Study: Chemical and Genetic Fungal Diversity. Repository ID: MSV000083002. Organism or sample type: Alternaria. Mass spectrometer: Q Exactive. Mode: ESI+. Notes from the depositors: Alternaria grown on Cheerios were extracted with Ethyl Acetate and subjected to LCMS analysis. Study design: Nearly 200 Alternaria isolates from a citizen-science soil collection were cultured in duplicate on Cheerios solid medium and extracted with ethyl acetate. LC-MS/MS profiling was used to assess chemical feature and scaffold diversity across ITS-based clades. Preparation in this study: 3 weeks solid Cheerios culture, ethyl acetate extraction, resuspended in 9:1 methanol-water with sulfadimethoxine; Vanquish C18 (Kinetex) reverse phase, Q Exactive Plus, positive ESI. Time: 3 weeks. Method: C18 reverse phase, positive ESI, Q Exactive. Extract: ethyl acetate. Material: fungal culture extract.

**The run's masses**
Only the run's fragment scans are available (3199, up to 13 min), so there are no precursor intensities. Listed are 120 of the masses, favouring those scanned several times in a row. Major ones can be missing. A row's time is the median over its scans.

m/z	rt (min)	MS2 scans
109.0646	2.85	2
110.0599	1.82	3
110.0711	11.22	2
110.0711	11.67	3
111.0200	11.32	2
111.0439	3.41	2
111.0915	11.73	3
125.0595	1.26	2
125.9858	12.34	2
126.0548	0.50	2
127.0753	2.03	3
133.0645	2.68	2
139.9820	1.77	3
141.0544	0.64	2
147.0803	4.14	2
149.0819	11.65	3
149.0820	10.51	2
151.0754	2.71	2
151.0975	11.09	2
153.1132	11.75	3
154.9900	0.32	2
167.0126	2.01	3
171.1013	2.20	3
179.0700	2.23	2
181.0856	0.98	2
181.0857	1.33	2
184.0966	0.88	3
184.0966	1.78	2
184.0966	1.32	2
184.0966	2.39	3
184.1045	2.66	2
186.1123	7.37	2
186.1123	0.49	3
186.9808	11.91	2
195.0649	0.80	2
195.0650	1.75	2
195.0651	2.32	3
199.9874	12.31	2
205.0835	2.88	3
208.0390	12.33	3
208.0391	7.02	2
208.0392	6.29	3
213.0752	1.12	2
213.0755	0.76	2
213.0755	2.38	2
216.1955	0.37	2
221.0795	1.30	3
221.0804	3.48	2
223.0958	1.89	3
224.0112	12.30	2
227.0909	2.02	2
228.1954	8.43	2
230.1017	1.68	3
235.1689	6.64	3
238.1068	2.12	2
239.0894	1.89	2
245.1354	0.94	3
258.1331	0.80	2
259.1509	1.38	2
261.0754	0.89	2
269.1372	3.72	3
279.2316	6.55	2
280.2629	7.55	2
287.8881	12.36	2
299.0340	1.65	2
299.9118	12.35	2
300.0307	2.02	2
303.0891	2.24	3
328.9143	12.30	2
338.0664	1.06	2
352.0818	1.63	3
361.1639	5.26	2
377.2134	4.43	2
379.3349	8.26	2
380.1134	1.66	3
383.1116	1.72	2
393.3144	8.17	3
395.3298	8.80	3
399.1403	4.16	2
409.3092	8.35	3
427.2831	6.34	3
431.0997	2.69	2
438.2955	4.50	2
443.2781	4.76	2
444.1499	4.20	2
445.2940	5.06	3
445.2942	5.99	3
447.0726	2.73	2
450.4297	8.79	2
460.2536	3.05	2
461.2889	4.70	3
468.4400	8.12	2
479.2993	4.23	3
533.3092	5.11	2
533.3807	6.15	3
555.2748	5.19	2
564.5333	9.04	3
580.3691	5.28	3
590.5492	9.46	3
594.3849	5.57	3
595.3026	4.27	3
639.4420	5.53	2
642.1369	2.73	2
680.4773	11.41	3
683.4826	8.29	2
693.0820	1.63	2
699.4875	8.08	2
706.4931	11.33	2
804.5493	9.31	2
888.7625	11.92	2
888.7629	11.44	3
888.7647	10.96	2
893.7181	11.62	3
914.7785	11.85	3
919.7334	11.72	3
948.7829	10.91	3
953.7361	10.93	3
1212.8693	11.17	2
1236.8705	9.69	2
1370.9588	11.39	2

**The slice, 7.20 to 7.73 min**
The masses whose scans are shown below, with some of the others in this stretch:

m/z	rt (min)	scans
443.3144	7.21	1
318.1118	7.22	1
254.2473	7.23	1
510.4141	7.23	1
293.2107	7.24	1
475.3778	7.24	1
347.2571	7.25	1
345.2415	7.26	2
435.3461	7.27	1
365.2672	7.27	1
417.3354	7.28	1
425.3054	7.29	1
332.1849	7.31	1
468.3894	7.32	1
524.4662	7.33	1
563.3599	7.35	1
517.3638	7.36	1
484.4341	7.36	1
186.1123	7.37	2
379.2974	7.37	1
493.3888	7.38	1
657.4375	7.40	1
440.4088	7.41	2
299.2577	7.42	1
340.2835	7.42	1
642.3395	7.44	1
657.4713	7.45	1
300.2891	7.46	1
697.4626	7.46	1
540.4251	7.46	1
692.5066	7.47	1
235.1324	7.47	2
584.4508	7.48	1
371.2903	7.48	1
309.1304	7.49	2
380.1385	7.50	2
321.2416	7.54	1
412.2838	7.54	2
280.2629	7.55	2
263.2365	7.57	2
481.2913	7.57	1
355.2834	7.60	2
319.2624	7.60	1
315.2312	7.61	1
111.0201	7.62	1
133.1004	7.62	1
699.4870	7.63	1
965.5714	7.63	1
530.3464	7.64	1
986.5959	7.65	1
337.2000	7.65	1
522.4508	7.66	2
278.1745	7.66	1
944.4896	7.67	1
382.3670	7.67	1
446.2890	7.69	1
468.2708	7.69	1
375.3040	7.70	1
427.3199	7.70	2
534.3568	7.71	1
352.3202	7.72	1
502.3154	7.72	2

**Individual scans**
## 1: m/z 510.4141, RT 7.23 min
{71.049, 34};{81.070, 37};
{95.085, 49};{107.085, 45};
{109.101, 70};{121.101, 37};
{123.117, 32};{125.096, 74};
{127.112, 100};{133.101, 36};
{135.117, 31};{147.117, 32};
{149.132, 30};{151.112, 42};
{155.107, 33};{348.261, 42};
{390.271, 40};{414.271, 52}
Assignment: C30H56NO5+; most likely C30H52O5 as [M+NH4]+. No structure assigned. Estimated probability 0.94.
Peaks:
- 71.049 C4H7O+
- 81.070 C6H9+
- 95.085 C7H11+
- 107.085 C8H11+
- 109.101 C8H13+
- 121.101 C9H13+
- 123.117 C9H15+
- 125.096 C8H13O+
- 127.112 C8H15O+
- 133.101 C10H13+
- 135.117 C10H15+
- 147.117 C11H15+
- 149.132 C11H17+
- 151.112 C10H15O+
- 155.107 C9H15O2+

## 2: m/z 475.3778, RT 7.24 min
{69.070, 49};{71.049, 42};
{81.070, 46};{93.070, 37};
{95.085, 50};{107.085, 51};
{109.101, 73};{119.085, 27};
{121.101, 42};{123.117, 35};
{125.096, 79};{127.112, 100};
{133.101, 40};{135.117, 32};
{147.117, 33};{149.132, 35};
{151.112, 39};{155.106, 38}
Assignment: Elutes with scan 1, and together they fit one molecule, C30H52O5, as [M+NH4]+ there and [M+H-H2O]+ here. So this ion is probably C30H51O4+.
Peaks:
- 69.070 C5H9+
- 71.049 C4H7O+
- 81.070 C6H9+
- 93.070 C7H9+
- 95.085 C7H11+
- 107.085 C8H11+
- 109.101 C8H13+
- 119.085 C9H11+
- 121.101 C9H13+
- 123.117 C9H15+
- 127.112 C8H15O+
- 133.101 C10H13+
- 135.117 C10H15+
- 147.117 C11H15+
- 149.132 C11H17+
- 151.112 C10H15O+

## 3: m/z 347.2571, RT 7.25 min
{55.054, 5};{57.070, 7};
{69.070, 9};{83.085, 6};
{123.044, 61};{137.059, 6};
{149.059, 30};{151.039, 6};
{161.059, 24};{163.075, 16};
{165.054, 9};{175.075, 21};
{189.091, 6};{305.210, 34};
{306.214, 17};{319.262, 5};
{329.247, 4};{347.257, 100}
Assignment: Composition C22H35O3+; not identified further. Estimated probability 1.00.
Peaks:
- 55.054 C4H7+
- 57.070 C4H9+
- 69.070 C5H9+
- 83.085 C6H11+
- 123.044 C7H7O2+
- 137.059 C8H9O2+
- 149.059 C9H9O2+ loss of C13H26O
- 151.039 C8H7O3+ loss of C14H28
- 161.059 C10H9O2+ loss of C12H26O
- 163.075 C10H11O2+ loss of C12H24O
- 165.054 C9H9O3+ loss of C13H26
- 175.075 C11H11O2+ loss of C11H24O
- 189.091 C12H13O2+ loss of C10H22O
- 305.210 C19H29O3+ loss of C3H6
- 319.262 C21H35O2+ loss of CO
- 329.247 C22H33O2+ loss of H2O
- 347.257 precursor

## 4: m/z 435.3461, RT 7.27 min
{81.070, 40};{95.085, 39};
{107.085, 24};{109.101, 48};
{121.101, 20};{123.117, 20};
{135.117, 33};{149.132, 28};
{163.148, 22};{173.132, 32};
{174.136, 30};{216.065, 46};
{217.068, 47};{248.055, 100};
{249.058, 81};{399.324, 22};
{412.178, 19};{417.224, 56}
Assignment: Best ion formula, uncertain: C27H47O4+. Estimated probability 0.87.
Peaks:
- 81.070 C6H9+
- 95.085 C7H11+
- 107.085 C8H11+
- 109.101 C8H13+
- 121.101 C9H13+
- 123.117 C9H15+
- 135.117 C10H15+
- 149.132 C11H17+
- 163.148 C12H19+
- 173.132 C13H17+
- 399.324 C27H43O2+ loss of 2 H2O

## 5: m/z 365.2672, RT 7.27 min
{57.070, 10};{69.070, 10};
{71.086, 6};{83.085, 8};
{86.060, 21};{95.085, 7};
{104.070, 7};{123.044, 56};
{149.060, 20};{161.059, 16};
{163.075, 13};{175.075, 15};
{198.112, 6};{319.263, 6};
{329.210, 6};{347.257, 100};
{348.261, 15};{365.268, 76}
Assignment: Composition C22H37O4+; not identified further. Estimated probability 1.00. Class: Benzene and substituted derivatives.
Peaks:
- 57.070 C4H9+
- 69.070 C5H9+
- 71.086 C5H11+
- 83.085 C6H11+
- 95.085 C7H11+
- 123.044 C7H7O2+
- 149.060 C9H9O2+
- 161.059 C10H9O2+
- 163.075 C10H11O2+
- 175.075 C11H11O2+
- 319.263 C21H35O2+ loss of CH2O2
- 347.257 C22H35O3+ loss of H2O
- 365.268 precursor

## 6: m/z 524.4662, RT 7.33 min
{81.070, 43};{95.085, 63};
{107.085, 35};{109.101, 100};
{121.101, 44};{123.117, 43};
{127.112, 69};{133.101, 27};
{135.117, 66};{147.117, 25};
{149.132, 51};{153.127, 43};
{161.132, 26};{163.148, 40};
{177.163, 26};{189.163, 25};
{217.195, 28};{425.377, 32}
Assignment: Best ion formula, uncertain: C32H62NO4+. Estimated probability 0.63.
Peaks:
- 81.070 C6H9+
- 95.085 C7H11+
- 107.085 C8H11+
- 109.101 C8H13+
- 121.101 C9H13+
- 123.117 C9H15+
- 127.112 C8H15O+
- 133.101 C10H13+
- 135.117 C10H15+
- 147.117 C11H15+
- 149.132 C11H17+
- 153.127 C10H17O+
- 161.132 C12H17+
- 163.148 C12H19+
- 177.163 C13H21+
- 189.163 C14H21+
- 217.195 C16H25+
- 425.377 C30H49O+

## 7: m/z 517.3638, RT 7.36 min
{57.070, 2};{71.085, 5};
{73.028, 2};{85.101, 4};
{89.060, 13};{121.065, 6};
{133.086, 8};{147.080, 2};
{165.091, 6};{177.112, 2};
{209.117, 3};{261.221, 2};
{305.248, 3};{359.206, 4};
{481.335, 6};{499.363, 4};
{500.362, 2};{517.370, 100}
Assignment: Small ions: 165.091 C10H13O2+, 133.086 C6H13O3+, 121.065 C8H9O+, 89.060 C4H9O2+, 85.101 C6H13+, 73.028 C3H5O2+, 71.085 C5H11+, 57.070 C4H9+. Formula candidates: C28H54O6P+ 0.30. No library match.

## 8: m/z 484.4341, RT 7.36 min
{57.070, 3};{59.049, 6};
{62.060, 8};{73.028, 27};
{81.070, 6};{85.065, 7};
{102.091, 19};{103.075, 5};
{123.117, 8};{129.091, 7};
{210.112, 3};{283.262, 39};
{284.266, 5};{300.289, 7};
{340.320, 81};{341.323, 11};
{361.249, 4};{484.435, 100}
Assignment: Best ion formula, uncertain: C29H58NO4+. Estimated probability 0.88.
Peaks:
- 57.070 C4H9+
- 59.049 C3H7O+
- 62.060 C2H8NO+
- 73.028 C3H5O2+
- 81.070 C6H9+
- 85.065 C5H9O+
- 102.091 C5H12NO+
- 103.075 C5H11O2+
- 123.117 C9H15+
- 129.091 C7H13O2+
- 283.262 C18H35O2+
- 300.289 C18H38NO2+ loss of C11H20O2
- 340.320 C21H42NO2+ loss of C8H16O2
- 484.435 precursor

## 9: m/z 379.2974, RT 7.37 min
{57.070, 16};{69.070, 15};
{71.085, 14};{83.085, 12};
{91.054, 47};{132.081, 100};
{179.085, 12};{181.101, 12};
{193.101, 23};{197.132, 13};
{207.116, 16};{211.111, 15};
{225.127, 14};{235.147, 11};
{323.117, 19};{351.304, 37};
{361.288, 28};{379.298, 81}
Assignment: Best ion formula, uncertain: C27H39O+. A better scan would help confirm this. Estimated probability 0.83.
Peaks:
- 57.070 C4H9+
- 69.070 C5H9+
- 71.085 C5H11+
- 83.085 C6H11+
- 91.054 C7H7+
- 179.085 C14H11+
- 181.101 C14H13+ loss of C13H26O
- 193.101 C15H13+ loss of C12H26O
- 197.132 C15H17+ loss of C12H22O
- 207.116 C16H15+ loss of C11H24O
- 211.111 C15H15O+ loss of C12H24
- 225.127 C16H17O+ loss of C11H22
- 235.147 C18H19+ loss of C9H20O
- 351.304 C26H39+ loss of CO
- 361.288 C27H37+ loss of H2O
- 379.298 precursor

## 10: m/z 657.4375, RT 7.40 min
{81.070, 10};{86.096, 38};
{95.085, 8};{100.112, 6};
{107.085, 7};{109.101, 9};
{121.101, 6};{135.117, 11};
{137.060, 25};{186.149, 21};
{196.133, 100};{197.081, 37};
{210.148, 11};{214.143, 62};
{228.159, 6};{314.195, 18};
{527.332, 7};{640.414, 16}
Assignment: Small ions: 135.117 C10H15+, 121.101 C9H13+, 109.101 C8H13+, 107.085 C8H11+, 100.112 C6H14N+, 95.085 C7H11+, 86.096 C5H12N+, 81.070 C6H9+. Formula candidates: C40H57N4O4+ 0.21. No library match.

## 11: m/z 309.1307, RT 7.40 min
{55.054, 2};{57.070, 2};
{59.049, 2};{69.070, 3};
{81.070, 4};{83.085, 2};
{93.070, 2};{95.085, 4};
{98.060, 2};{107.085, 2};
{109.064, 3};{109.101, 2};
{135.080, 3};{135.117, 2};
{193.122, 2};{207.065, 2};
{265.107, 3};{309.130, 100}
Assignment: Best ion formula, uncertain: C14H22NaO6+. Estimated probability 0.56.
Peaks:
- 55.054 C4H7+
- 57.070 C4H9+
- 59.049 C3H7O+
- 69.070 C5H9+
- 81.070 C6H9+
- 83.085 C6H11+
- 93.070 C7H9+
- 95.085 C7H11+
- 107.085 C8H11+
- 109.064 C7H9O+
- 109.101 C8H13+
- 135.080 C9H11O+ loss of C5H11NaO5
- 135.117 C10H15+ loss of C4H7NaO6
- 193.122 C12H17O2+ loss of C2H5NaO4
- 207.065 C11H11O4+
- 309.130 precursor

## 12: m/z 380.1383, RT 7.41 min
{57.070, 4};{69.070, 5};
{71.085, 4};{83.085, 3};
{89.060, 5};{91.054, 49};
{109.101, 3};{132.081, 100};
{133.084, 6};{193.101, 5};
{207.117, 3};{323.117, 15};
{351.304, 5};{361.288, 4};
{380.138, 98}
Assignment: Tentatively Benzomalvin B, CN1C(=O)c2ccccc2-n2c(nc3ccccc3c2=O)C1=Cc1ccccc1 (C24H17N3O2, [M+H]+). Estimated probability 0.70. Class: Pyrimidodiazepines.
Ranked candidates for C24H17N3O2 [M+H]+:
- Benzomalvin B, CN1C(=O)c2ccccc2-n2c(nc3ccccc3c2=O)C1=Cc1ccccc1: 70%
- none of these: 30%
Peaks:
- 91.054 C7H7+
- 132.081 C9H10N+
- 193.101 C15H13+ loss of C9H5N3O2
- 323.117 C22H15N2O+ loss of C2H3NO
- 380.138 precursor

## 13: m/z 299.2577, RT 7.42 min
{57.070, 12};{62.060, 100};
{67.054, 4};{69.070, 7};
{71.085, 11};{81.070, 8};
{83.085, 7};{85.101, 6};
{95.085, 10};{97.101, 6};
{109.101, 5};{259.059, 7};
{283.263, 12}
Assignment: Composition C18H35O3+; not identified further. A better scan would help confirm this. Some main peaks are unassigned, so the spectrum may be mixed.

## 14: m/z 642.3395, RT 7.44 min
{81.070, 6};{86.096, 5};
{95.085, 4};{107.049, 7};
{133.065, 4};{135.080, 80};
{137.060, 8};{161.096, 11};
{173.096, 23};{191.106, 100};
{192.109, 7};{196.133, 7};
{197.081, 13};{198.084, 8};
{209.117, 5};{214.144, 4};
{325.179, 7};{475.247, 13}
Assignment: Tentatively CC(C)(c1ccc(OCC(O)COc2ccc(C(C)(C)c3ccc(OCC4CO4)cc3)cc2)cc1)c1ccc(OCC2CO2)cc1 (C39H44O7, [M+NH4]+). Estimated probability 0.67. Class: Benzene and substituted derivatives.
Ranked candidates for C39H44O7 [M+NH4]+:
- CC(C)(c1ccc(OCC(O)COc2ccc(C(C)(C)c3ccc(OCC4CO4)cc3)cc2)cc1)c1ccc(OCC2CO2)cc1: 67%
- none of these: 33%
Peaks:
- 81.070 C6H9+
- 95.085 C7H11+
- 107.049 C7H7O+
- 133.065 C9H9O+
- 135.080 C9H11O+
- 137.060 C8H9O2+
- 161.096 C11H13O+
- 173.096 C12H13O+
- 191.106 C12H15O2+
- 196.133 C11H18NO2+
- 197.081 C10H13O4+
- 209.117 C12H17O3+
- 214.144 C11H20NO3+
- 325.179 C21H25O3+
- 475.247 C30H35O5+ loss of C9H13NO2

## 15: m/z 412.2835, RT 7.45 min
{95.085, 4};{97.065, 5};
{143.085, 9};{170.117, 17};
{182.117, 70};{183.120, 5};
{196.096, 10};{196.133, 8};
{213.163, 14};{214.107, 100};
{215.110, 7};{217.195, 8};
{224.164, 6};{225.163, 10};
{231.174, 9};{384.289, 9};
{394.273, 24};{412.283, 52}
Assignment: Composition C26H38NO3+; not identified further. Estimated probability 0.99. Class: Prenol lipids.
Peaks:
- 95.085 C7H11+
- 97.065 C6H9O+
- 143.085 C11H11+
- 170.117 C9H16NO2+
- 182.117 C10H16NO2+
- 196.096 C10H14NO3+
- 196.133 C11H18NO2+
- 213.163 C16H21+ loss of C10H17NO3
- 217.195 C16H25+ loss of C10H13NO3
- 224.164 C13H22NO2+ loss of C13H16O
- 225.163 C17H21+ loss of C9H17NO3
- 231.174 C16H23O+ loss of C10H15NO2
- 384.289 C25H38NO2+ loss of CO
- 394.273 C26H36NO2+ loss of H2O
- 412.283 precursor

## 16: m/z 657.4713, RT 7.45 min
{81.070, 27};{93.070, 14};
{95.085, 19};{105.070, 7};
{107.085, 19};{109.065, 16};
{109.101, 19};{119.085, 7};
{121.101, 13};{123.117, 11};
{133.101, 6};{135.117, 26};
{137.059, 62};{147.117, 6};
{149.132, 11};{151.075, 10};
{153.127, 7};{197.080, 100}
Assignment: Formula only (level 4): C40H64O7, [M+H]+.
Peaks:
- 81.070 C6H9+
- 93.070 C7H9+
- 95.085 C7H11+
- 105.070 C8H9+
- 107.085 C8H11+
- 109.065 C7H9O+
- 109.101 C8H13+
- 119.085 C9H11+
- 121.101 C9H13+
- 123.117 C9H15+
- 133.101 C10H13+
- 135.117 C10H15+
- 137.059 C8H9O2+
- 147.117 C11H15+
- 149.132 C11H17+
- 151.075 C9H11O2+
- 153.127 C10H17O+
- 197.080 C10H13O4+

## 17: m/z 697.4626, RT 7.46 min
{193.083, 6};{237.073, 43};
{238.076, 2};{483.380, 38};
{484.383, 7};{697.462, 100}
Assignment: No confident formula. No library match.

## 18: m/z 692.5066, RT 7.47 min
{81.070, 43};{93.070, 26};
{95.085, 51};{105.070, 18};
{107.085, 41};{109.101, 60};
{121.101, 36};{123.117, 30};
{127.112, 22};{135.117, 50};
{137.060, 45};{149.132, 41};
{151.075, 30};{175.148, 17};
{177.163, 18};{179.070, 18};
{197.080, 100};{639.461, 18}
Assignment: Small ions: 149.132 C11H17+, 135.117 C10H15+, 127.112 C8H15O+, 123.117 C9H15+, 121.101 C9H13+, 109.101 C8H13+, 107.085 C8H11+, 105.070 C8H9+, 95.085 C7H11+, 93.070 C7H9+, 81.070 C6H9+. Formula candidates: C40H70NO8+ 0.50. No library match. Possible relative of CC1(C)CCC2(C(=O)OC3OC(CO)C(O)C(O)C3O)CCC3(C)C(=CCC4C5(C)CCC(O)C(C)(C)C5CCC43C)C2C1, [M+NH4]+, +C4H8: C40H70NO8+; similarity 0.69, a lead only.

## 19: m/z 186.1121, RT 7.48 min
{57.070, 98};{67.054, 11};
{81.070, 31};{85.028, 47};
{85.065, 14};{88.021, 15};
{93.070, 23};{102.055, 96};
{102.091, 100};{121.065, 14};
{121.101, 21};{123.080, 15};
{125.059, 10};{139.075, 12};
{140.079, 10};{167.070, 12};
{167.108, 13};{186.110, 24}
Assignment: C9H16NO3+; most likely C9H15NO3 as [M+H]+. No structure assigned. Estimated probability 0.80.
Ranked candidates for C9H15NO3 [M+H]+:
- CC(=O)CC(=O)NC(=O)CC(C)C (in silico): 7%
- 2-methyl-N-(3-oxobutanoyl)butanamide, CCC(C)C(=O)NC(=O)CC(C)=O: 6%
- N-(3-oxobutanoyl)pentanamide, CCCCC(=O)NC(=O)CC(C)=O: 4%
- none of these: 83%
Peaks:
- 57.070 C4H9+ loss of C5H7NO3
- 67.054 C5H7+ loss of C4H9NO3
- 81.070 C6H9+ loss of C3H7NO3
- 85.028 C4H5O2+ loss of C5H11NO
- 85.065 C5H9O+ loss of C4H7NO2
- 93.070 C7H9+ loss of C2H7NO3
- 102.055 C4H8NO2+ loss of C5H8O
- 102.091 C5H12NO+ loss of C4H4O2
- 121.065 C8H9O+
- 123.080 C8H11O+ loss of CH5NO2
- 125.059 C7H9O2+ loss of C2H7NO
- 139.075 C8H11O2+ loss of CH5NO
- 186.110 precursor

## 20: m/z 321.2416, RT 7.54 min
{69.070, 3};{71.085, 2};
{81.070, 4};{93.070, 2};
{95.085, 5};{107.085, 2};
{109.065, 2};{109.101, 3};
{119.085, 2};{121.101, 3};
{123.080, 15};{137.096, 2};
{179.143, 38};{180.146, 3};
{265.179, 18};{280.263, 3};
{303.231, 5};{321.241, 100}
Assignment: Tentatively the lipid FA 20:4;O (C20H32O3, [M+H]+). Estimated probability 0.53.
Peaks:
- 69.070 C5H9+
- 71.085 C5H11+
- 81.070 C6H9+
- 93.070 C7H9+
- 95.085 C7H11+
- 107.085 C8H11+
- 109.065 C7H9O+
- 109.101 C8H13+
- 119.085 C9H11+
- 121.101 C9H13+
- 123.080 C8H11O+ loss of C12H22O2
- 137.096 C9H13O+ loss of C11H20O2
- 179.143 C12H19O+ loss of C8H14O2
- 265.179 C16H25O3+ loss of C4H8
- 303.231 C20H31O2+ loss of H2O
- 321.241 precursor

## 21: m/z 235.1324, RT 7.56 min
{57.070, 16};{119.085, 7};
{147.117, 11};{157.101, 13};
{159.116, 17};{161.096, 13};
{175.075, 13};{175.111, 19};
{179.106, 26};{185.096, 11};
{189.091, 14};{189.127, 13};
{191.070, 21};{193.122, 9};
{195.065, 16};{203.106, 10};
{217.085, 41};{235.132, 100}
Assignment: C14H19O3+; most likely C14H18O3 as [M+H]+. No structure assigned. Estimated probability 0.87. Class: Pyrans.
Ranked candidates for C14H18O3 [M+H]+:
- Phomenin B, CC=C(C)C=C(C)c1cc(OC)c(C)c(=O)o1: 28%
- CC=C(C)C=C(C)c1oc(=O)cc(OC)c1C: 14%
- CCC=C(C)C=Cc1cc(OC)c(C)c(=O)o1: 4%
- none of these: 54%
Peaks:
- 57.070 C4H9+ loss of C10H10O3
- 119.085 C9H11+ loss of C5H8O3
- 147.117 C11H15+ loss of C3H4O3
- 157.101 C12H13+ loss of C2H6O3
- 159.116 C12H15+ loss of C2H4O3
- 161.096 C11H13O+ loss of C3H6O2
- 175.075 C11H11O2+ loss of C3H8O
- 175.111 C12H15O+ loss of C2H4O2
- 179.106 C11H15O2+ loss of C3H4O
- 185.096 C13H13O+
- 189.091 C12H13O2+ loss of C2H6O
- 189.127 C13H17O+ loss of CH2O2
- 191.070 C11H11O3+ loss of C3H8
- 193.122 C12H17O2+ loss of C2H2O
- 203.106 C13H15O2+ loss of CH4O
- 235.132 precursor

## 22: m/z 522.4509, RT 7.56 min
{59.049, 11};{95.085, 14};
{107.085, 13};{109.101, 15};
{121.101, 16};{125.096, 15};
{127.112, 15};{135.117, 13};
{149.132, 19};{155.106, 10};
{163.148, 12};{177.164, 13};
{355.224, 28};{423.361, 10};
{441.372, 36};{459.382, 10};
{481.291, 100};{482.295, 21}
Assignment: C32H60NO4+; most likely C32H56O4 as [M+NH4]+. No structure assigned. A better scan would help confirm this. Estimated probability 0.76.
Peaks:
- 59.049 C3H7O+
- 95.085 C7H11+
- 107.085 C8H11+
- 109.101 C8H13+
- 121.101 C9H13+
- 125.096 C8H13O+
- 127.112 C8H15O+
- 135.117 C10H15+
- 149.132 C11H17+
- 155.106 C9H15O2+
- 163.148 C12H19+
- 177.164 C13H21+
- 423.361 C30H47O+
- 441.372 C30H49O2+
- 459.382 C30H51O3+

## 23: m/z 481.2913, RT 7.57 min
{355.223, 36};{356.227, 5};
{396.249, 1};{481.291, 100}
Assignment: C28H42NaO5+; most likely C28H42O5 as [M+Na]+. No structure assigned. Estimated probability 0.84. Class: Prenol lipids.
Peaks:
- 355.223 C21H32NaO3+ loss of C7H10O2
- 481.291 precursor

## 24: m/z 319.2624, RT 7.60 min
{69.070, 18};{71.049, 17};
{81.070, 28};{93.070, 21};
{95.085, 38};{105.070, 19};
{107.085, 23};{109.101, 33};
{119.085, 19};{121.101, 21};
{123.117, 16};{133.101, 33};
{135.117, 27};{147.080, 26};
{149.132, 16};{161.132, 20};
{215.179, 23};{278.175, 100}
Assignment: C21H35O2+; most likely C21H34O2 as [M+H]+. No structure assigned. Estimated probability 0.85.
Ranked candidates for C21H34O2 [M+H]+:
- 3alpha-hydroxy-5alpha-pregnan-20-one, CC(=O)C1CCC2C3CCC4CC(O)CCC4(C)C3CCC12C: 38%
- Methasterone, CC1CC2(C)C(CCC3C2CCC2(C)C3CCC2(C)O)CC1=O: 5%
- none of these: 57%
Peaks:
- 69.070 C5H9+
- 71.049 C4H7O+
- 81.070 C6H9+
- 93.070 C7H9+
- 95.085 C7H11+
- 105.070 C8H9+
- 107.085 C8H11+
- 109.101 C8H13+
- 119.085 C9H11+
- 121.101 C9H13+ loss of C12H22O2
- 123.117 C9H15+ loss of C12H20O2
- 133.101 C10H13+ loss of C11H22O2
- 135.117 C10H15+ loss of C11H20O2
- 147.080 C10H11O+ loss of C11H24O
- 149.132 C11H17+ loss of C10H18O2
- 161.132 C12H17+ loss of C9H18O2
- 215.179 C16H23+ loss of C5H12O2

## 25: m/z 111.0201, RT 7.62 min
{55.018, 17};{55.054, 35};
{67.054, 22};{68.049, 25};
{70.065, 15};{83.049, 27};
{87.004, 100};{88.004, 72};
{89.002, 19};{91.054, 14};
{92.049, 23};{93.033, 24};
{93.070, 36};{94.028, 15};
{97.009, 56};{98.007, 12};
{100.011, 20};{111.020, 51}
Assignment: Small ions: 55.018 C3H3O+. No confident formula. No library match.

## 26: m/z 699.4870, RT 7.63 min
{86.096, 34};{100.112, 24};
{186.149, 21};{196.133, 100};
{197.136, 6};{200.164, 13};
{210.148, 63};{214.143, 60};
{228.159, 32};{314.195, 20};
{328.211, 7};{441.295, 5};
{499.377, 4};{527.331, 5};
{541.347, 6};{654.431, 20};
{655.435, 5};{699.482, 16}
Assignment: Best ion formula, uncertain: C36H67N4O9+. Estimated probability 0.57.
Peaks:
- 86.096 C5H12N+
- 100.112 C6H14N+
- 186.149 C10H20NO2+
- 196.133 C11H18NO2+
- 200.164 C11H22NO2+
- 210.148 C12H20NO2+
- 214.143 C11H20NO3+
- 228.159 C12H22NO3+
- 314.195 C16H28NO5+
- 328.211 C17H30NO5+
- 441.295 C23H41N2O6+
- 527.331 C27H47N2O8+ loss of C9H20N2O
- 541.347 C28H49N2O8+ loss of C8H18N2O
- 654.431 C34H60N3O9+ loss of C2H7N
- 699.482 precursor

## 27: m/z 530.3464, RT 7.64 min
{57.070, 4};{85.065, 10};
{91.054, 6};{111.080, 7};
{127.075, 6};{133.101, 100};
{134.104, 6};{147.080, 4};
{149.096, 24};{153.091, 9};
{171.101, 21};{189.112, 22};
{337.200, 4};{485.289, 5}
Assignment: C31H48NO6+; most likely C31H44O6 as [M+NH4]+. No structure assigned. Estimated probability 0.90. Class: Benzene and substituted derivatives.
Peaks:
- 57.070 C4H9+
- 85.065 C5H9O+
- 91.054 C7H7+
- 111.080 C7H11O+
- 127.075 C7H11O2+
- 133.101 C10H13+
- 149.096 C10H13O+
- 153.091 C9H13O2+
- 171.101 C9H15O3+
- 189.112 C9H17O4+
- 337.200 C19H29O5+ loss of C12H19NO
- 485.289 C29H41O6+ loss of C2H7N

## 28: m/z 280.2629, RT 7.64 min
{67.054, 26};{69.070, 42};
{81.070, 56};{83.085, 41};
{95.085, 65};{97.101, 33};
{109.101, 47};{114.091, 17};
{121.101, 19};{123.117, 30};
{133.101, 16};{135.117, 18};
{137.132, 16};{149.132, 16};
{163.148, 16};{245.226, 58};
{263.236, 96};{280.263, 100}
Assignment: Tentatively the lipid FA 18:2 amide (C18H33NO, [M+H]+). Estimated probability 0.66.
Peaks:
- 67.054 C5H7+
- 69.070 C5H9+
- 81.070 C6H9+ loss of C12H25NO
- 83.085 C6H11+ loss of C12H23NO
- 95.085 C7H11+ loss of C11H23NO
- 97.101 C7H13+ loss of C11H21NO
- 109.101 C8H13+ loss of C10H21NO
- 114.091 C6H12NO+ loss of C12H22
- 121.101 C9H13+ loss of C9H21NO
- 123.117 C9H15+ loss of C9H19NO
- 133.101 C10H13+
- 135.117 C10H15+ loss of C8H19NO
- 137.132 C10H17+ loss of C8H17NO
- 149.132 C11H17+ loss of C7H17NO
- 163.148 C12H19+ loss of C6H15NO
- 245.226 C18H29+ loss of H2O + NH3
- 263.236 C18H31O+ loss of NH3
- 280.263 precursor

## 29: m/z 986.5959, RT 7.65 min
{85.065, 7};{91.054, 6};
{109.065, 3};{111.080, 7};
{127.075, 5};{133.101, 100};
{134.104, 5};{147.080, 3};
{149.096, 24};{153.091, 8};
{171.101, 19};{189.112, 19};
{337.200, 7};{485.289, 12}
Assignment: Likely CCCc1ccc(C2OC(C(O)CO)C3OC(c4ccc(CCC)cc4)OC(CCC)C3O2)cc1 (C29H40O6, [2M+NH4]+). Estimated probability 0.75. Class: Benzene and substituted derivatives. Another ion of the same compound would help confirm this.
Peaks:
- 85.065 C5H9O+
- 91.054 C7H7+ benzyl/tropylium
- 111.080 C7H11O+
- 127.075 C7H11O2+
- 133.101 C10H13+
- 149.096 C10H13O+
- 153.091 C9H13O2+
- 171.101 C9H15O3+
- 189.112 C9H17O4+
- 337.200 C19H29O5+
- 485.289 C29H41O6+

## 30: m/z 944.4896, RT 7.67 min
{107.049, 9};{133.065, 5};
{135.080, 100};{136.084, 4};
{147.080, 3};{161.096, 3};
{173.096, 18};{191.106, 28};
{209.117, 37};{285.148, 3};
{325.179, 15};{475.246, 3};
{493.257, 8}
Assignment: C57H70NO11+; most likely C57H66O11 as [M+NH4]+. No structure assigned. Estimated probability 0.85.
Ranked candidates for C57H66O11 [M+NH4]+:
- CC(C)(c1ccc(OCC(O)CO)cc1)c1ccc(OCC(O)COc2ccc(C(C)(C)c3ccc(OCC(O)COc4ccc(C(C)(C)c5ccc(OCC6CO6)cc5)cc4)cc3)cc2)cc1 (in silico): 16%
- none of these: 84%
Peaks:
- 107.049 C7H7O+
- 133.065 C9H9O+
- 135.080 C9H11O+
- 173.096 C12H13O+
- 191.106 C12H15O2+
- 209.117 C12H17O3+
- 325.179 C21H25O3+
- 493.257 C30H37O6+

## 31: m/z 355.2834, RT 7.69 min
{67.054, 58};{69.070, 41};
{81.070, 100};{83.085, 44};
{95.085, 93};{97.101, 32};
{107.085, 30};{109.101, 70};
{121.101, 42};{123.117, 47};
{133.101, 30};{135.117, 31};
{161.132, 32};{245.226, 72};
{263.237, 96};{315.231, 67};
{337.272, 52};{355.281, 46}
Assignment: C21H39O4+; most likely C21H38O4 as [M+H]+. No structure assigned. Estimated probability 0.96.
Peaks:
- 67.054 C5H7+
- 69.070 C5H9+
- 81.070 C6H9+
- 83.085 C6H11+
- 95.085 C7H11+
- 97.101 C7H13+
- 107.085 C8H11+
- 109.101 C8H13+
- 121.101 C9H13+
- 123.117 C9H15+
- 133.101 C10H13+
- 135.117 C10H15+
- 161.132 C12H17+
- 245.226 C18H29+
- 263.237 C18H31O+ loss of C3H8O3
- 337.272 C21H37O3+ loss of H2O
- 355.281 precursor

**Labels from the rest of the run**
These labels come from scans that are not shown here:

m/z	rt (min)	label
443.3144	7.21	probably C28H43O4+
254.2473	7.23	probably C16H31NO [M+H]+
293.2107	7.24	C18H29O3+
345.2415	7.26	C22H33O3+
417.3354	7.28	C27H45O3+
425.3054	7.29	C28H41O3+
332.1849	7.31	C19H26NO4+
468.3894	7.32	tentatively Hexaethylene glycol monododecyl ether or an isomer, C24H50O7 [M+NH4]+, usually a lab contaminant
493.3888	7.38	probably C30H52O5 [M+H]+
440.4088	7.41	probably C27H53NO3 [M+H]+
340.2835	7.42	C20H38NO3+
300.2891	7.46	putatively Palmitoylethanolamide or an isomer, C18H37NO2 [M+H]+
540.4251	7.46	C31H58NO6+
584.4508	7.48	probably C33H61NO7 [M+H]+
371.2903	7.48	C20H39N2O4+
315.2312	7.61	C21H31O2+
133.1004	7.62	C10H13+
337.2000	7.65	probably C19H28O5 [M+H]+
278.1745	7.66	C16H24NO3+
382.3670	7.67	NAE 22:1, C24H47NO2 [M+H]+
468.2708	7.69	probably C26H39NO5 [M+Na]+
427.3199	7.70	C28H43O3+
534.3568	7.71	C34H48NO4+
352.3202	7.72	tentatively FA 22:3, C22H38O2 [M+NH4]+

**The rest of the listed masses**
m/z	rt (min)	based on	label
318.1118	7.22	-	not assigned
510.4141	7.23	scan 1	probably C30H52O5 [M+NH4]+
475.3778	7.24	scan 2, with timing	probably [M+H-H2O]+ of the molecule that gives 510.4141 (C30H52O5)
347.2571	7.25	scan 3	C22H35O3+
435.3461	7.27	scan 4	tentatively C27H47O4+
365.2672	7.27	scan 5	C22H37O4+
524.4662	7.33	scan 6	tentatively C32H62NO4+
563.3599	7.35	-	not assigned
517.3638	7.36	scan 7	not assigned
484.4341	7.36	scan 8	tentatively C29H58NO4+
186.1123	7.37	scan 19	probably C9H15NO3 [M+H]+
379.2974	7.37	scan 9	tentatively C27H39O+
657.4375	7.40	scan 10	not assigned
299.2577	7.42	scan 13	probably C18H35O3+ (the spectrum may be mixed)
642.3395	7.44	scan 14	tentatively CC(C)(c1ccc(OCC(O)COc2ccc(C(C)(C)c3ccc(OCC4CO4)cc3)cc2)cc1)c1ccc(OCC2CO2)cc1, C39H44O7 [M+NH4]+, usually a lab contaminant
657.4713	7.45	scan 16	probably C40H64O7 [M+H]+
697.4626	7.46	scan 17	not assigned
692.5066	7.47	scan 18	not assigned
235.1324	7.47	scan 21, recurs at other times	probably C14H18O3 [M+H]+ (perhaps background, or a peak's tail)
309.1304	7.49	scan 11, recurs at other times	tentatively C14H22NaO6+ (perhaps background, or a peak's tail)
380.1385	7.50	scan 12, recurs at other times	tentatively Benzomalvin B, C24H17N3O2 [M+H]+ (perhaps background, or a peak's tail)
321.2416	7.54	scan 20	tentatively FA 20:4;O, C20H32O3 [M+H]+
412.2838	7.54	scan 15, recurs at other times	C26H38NO3+ (perhaps background, or a peak's tail)
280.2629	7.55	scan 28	tentatively FA 18:2 amide, C18H33NO [M+H]+
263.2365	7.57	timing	probably [M+H-NH3]+ of the molecule that gives 280.2629 (tentatively FA 18:2 amide)
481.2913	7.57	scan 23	probably C28H42O5 [M+Na]+
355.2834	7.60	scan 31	probably C21H38O4 [M+H]+
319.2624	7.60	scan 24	probably C21H34O2 [M+H]+
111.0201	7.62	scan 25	not assigned
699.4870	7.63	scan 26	tentatively C36H67N4O9+
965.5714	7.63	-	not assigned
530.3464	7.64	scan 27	probably C31H44O6 [M+NH4]+
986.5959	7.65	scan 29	likely CCCc1ccc(C2OC(C(O)CO)C3OC(c4ccc(CCC)cc4)OC(CCC)C3O2)cc1, C29H40O6 [2M+NH4]+
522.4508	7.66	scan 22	probably C32H56O4 [M+NH4]+
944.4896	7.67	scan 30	probably C57H66O11 [M+NH4]+
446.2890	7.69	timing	probably [M+H]+ of the molecule that gives 468.2708 (C26H39NO5)
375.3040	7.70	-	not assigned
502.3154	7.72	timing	probably [M+NH4]+ of the molecule that gives 986.5959 (C29H40O6)

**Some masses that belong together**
- At 7.23 min, 2 masses probably come from one molecule, C30H52O5: 510.4141 [M+NH4]+ and 475.3778 [M+H-H2O]+.
- At 7.55 min, 2 masses probably come from one molecule, tentatively FA 18:2 amide (C18H33NO): 280.2629 [M+H]+ and 263.2365 [M+H-NH3]+.
- At 7.65 min, 2 masses probably come from one molecule, likely CCCc1ccc(C2OC(C(O)CO)C3OC(c4ccc(CCC)cc4)OC(CCC)C3O2)cc1 (C29H40O6): 986.5959 [2M+NH4]+ and 502.3154 [M+NH4]+.
- At 7.69 min, 2 masses probably come from one molecule, C26H39NO5: 468.2708 [M+Na]+ and 446.2890 [M+H]+.